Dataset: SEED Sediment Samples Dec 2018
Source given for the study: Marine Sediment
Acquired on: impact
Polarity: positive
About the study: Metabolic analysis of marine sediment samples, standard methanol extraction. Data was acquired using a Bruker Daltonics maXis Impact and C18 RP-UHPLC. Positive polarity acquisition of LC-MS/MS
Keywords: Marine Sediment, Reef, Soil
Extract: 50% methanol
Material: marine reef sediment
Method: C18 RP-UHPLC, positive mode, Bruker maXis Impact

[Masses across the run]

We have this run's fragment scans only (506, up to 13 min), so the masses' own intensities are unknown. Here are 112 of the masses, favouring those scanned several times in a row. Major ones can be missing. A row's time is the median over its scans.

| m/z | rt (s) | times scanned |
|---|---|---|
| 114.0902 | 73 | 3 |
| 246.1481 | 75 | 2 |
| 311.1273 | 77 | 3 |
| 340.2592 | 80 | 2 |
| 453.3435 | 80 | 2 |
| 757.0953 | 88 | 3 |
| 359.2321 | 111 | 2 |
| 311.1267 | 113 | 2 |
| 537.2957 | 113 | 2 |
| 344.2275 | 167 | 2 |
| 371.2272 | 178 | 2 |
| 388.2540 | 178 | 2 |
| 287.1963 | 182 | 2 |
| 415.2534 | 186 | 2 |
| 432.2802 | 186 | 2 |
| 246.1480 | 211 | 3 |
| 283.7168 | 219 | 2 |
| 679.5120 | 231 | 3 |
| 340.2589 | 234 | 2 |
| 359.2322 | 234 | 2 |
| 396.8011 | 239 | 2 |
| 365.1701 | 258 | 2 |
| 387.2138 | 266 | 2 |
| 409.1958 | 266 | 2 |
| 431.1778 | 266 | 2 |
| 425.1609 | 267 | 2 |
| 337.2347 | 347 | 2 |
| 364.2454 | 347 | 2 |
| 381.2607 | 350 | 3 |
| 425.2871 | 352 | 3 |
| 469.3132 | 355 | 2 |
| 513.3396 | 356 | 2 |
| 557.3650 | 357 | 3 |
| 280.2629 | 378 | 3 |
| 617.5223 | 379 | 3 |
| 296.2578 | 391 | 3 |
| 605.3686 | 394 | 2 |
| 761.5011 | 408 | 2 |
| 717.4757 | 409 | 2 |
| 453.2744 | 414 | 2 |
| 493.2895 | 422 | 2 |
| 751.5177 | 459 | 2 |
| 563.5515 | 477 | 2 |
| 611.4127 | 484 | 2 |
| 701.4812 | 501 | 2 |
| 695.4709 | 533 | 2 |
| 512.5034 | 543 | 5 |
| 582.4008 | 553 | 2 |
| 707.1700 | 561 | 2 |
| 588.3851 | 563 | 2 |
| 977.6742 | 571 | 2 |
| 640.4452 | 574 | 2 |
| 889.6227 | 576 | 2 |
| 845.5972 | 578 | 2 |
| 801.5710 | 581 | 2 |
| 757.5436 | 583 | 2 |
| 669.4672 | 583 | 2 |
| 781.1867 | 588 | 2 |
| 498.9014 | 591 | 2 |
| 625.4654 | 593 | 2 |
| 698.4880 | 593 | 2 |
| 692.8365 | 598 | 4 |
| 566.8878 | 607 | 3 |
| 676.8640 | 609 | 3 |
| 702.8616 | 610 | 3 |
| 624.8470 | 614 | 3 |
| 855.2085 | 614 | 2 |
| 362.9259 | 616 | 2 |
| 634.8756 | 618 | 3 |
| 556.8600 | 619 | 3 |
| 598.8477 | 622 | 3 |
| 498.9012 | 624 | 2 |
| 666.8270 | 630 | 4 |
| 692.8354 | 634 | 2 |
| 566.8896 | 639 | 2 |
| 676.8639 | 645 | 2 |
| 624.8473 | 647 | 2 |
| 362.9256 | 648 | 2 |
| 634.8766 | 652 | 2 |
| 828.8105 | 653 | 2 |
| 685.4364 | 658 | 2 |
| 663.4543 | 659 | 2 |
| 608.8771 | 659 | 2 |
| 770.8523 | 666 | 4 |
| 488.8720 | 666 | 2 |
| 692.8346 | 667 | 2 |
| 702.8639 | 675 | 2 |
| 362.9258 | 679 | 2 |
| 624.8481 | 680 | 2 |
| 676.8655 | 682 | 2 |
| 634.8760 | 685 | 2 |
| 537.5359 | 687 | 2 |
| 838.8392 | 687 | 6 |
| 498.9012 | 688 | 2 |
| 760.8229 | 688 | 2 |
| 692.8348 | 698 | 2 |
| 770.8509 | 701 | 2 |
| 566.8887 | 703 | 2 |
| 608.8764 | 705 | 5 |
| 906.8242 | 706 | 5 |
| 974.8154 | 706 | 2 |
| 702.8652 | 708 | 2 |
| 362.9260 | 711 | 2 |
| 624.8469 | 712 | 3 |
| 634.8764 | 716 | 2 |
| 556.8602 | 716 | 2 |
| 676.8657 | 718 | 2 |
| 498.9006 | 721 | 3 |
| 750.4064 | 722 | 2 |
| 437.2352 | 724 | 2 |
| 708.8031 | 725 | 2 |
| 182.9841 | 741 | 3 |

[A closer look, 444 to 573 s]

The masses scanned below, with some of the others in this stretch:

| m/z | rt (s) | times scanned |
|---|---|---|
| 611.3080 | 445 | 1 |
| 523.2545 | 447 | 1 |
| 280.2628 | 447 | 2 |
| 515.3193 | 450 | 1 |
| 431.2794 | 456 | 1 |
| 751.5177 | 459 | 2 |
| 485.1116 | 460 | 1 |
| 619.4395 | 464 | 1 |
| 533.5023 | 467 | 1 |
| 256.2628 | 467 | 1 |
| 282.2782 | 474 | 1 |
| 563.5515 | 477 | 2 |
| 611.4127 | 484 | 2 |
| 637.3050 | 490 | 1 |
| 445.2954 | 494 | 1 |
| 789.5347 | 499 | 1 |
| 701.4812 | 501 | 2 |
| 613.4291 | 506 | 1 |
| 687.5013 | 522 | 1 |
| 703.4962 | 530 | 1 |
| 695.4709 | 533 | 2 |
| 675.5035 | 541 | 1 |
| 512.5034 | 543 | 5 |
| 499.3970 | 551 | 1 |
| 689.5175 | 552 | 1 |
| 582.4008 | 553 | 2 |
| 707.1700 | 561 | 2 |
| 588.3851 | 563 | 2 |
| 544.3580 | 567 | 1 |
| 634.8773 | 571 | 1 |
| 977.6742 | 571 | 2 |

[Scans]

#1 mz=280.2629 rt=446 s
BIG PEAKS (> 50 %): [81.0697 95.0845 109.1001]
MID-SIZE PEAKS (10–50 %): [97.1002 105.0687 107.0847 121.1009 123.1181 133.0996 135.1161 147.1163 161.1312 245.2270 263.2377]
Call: Likely the lipid FA 18:2 amide (C18H33NO, [M+H]+). This scan alone may not settle the call.
Annotated peaks:
81.0697: C6H9+
95.0845: C7H11+
97.1002: C7H13+
107.0847: C8H11+
109.1001: C8H13+
121.1009: C9H13+
135.1161: C10H15+
147.1163: C11H15+
245.2270: C18H29+ loss of H2O + NH3

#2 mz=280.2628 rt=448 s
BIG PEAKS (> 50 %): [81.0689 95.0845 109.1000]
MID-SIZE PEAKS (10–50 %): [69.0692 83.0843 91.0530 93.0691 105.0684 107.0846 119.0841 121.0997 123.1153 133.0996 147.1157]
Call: Ion formula probably C18H34NO+. This scan alone may not settle the call.
Annotated peaks:
69.0692: C5H9+
81.0689: C6H9+
93.0691: C7H9+
95.0845: C7H11+
107.0846: C8H11+
147.1157: C11H15+

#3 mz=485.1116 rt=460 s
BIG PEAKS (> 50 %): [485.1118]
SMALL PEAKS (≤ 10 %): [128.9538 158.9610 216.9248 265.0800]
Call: Ion formula C23H21F3N2NaO3S+; adduct and structure open. Another ion of the same compound would help confirm this.

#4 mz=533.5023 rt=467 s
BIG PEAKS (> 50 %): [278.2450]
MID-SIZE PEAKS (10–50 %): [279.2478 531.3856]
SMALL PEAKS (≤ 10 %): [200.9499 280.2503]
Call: Ion formula probably C32H66N2NaO2+.
Annotated peaks:
278.2450: C16H33NNaO+

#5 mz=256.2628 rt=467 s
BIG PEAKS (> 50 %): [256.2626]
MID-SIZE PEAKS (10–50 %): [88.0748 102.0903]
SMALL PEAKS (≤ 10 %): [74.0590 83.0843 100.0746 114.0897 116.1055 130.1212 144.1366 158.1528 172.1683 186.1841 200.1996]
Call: [M+H]+ of C16H33NO; a weak lead is amylamine-C11:0, CCCCCCCCCCC(=O)NCCCCC or something close to it. Class: Fatty Acyls. This scan alone may not settle the call.
Annotated peaks:
74.0590: C3H8NO+
88.0748: C4H10NO+
100.0746: C5H10NO+
102.0903: C5H12NO+
158.1528: C9H20NO+ loss of C7H14
186.1841: C11H24NO+ loss of C5H10
256.2626: precursor

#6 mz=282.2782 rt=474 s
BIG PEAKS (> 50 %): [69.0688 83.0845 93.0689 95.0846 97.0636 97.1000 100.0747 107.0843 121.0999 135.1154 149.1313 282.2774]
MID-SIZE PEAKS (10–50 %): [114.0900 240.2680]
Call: Ion formula probably C18H36NO+. This scan alone may not settle the call.

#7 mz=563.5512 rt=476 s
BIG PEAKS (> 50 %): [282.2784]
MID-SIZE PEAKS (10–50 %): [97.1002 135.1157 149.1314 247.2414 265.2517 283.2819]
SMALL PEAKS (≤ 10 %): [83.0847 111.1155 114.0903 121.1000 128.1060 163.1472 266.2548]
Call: Ion formula C36H71N2O2+; adduct and structure open. This scan alone may not settle the call.
Annotated peaks:
83.0847: C6H11+
97.1002: C7H13+
114.0903: C6H12NO+
121.1000: C9H13+
128.1060: C7H14NO+
135.1157: C10H15+
149.1314: C11H17+
163.1472: C12H19+
247.2414: C18H31+
265.2517: C18H33O+
282.2784: C18H36NO+

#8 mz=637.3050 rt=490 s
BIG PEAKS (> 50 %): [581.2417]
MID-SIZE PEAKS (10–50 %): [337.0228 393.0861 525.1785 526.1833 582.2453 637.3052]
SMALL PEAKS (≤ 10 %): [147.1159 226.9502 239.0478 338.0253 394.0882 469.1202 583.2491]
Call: Ion formula probably C33H51O8P2+.
Ranked candidates for C33H50O8P2 [M+H]+:
CC(C)(C)c1ccc(OP2(=O)OCC3(CO2)COP(=O)(Oc2ccc(C(C)(C)C)cc2C(C)(C)C)OC3)c(C(C)(C)C)c1 (0.47)
not listed (0.53)
Annotated peaks:
147.1159: C11H15+
337.0228: C11H15O8P2+
393.0861: C15H23O8P2+
525.1785: C25H35O8P2+
581.2417: C29H43O8P2+ loss of C4H8
637.3052: precursor

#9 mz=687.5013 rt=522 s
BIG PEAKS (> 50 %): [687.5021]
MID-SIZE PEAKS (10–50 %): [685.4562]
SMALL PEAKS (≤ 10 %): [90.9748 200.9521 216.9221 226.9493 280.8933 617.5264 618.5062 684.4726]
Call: Reads as inorganic or metal-containing ion.

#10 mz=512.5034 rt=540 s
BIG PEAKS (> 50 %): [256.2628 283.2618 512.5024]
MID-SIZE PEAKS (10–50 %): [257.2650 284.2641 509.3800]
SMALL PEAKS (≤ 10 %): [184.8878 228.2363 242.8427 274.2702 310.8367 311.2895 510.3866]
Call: Ion formula C32H66NO3+; adduct and structure open. This scan alone may not settle the call.
Annotated peaks:
256.2628: C16H34NO+
283.2618: C18H35O2+
512.5024: precursor

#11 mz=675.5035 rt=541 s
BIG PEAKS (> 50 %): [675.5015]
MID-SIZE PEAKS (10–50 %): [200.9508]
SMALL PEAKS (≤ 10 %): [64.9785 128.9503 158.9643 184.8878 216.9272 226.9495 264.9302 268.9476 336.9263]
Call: Reads as inorganic or metal-containing ion.

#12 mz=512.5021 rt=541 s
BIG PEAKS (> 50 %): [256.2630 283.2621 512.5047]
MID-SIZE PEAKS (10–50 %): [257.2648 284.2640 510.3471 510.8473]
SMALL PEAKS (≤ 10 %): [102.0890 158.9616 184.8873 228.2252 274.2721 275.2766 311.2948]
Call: Ion formula C32H66NO3+; adduct and structure open. This scan alone may not settle the call.
Annotated peaks:
256.2630: C16H34NO+
283.2621: C18H35O2+
311.2948: C20H39O2+
512.5047: precursor

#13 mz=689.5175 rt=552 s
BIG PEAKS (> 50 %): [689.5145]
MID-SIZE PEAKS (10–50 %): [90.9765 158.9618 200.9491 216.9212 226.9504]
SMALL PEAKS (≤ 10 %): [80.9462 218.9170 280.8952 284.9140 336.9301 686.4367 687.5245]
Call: Reads as inorganic or metal-containing ion.

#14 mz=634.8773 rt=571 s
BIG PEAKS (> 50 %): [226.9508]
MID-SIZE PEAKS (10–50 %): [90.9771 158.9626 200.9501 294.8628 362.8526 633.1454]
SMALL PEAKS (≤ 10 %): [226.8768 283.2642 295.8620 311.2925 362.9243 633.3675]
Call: Reads as salt cluster ion.

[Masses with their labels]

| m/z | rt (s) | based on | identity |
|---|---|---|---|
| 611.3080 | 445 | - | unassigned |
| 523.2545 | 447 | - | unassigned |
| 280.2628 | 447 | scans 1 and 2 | likely FA 18:2 amide, C18H33NO [M+H]+ |
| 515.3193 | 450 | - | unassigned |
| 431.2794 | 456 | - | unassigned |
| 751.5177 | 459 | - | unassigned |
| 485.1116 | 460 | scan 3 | probably C23H21F3N2NaO3S+ |
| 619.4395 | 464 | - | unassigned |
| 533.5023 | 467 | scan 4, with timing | probably [2M+Na]+ of the molecule that gives 256.2628 (tentatively amylamine-C11:0 or an isomer) |
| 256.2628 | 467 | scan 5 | tentatively amylamine-C11:0 or an isomer, C16H33NO [M+H]+ |
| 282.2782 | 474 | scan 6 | tentatively C18H36NO+ |
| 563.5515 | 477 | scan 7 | probably C36H71N2O2+ |
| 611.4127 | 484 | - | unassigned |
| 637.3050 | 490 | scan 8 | tentatively C33H51O8P2+ |
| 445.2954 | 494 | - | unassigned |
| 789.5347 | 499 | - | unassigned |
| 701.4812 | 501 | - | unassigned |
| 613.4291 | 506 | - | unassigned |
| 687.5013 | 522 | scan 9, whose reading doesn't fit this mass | unassigned |
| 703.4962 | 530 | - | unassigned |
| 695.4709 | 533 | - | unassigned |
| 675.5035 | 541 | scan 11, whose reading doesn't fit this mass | unassigned |
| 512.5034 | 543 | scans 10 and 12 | probably C32H66NO3+ |
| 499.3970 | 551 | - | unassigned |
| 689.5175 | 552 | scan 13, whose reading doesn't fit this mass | unassigned |
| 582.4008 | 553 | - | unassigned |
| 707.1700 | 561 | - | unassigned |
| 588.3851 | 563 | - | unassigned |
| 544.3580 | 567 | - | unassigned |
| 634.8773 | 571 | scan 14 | probably a salt cluster ion |
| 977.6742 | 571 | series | likely a PEG-type polymer or detergent, one of a series with steps of C2H4O |

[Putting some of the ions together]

- At 467 s, 2 masses probably come from one molecule, tentatively amylamine-C11:0 or an isomer (C16H33NO): 256.2628 [M+H]+ and 533.5023 [2M+Na]+.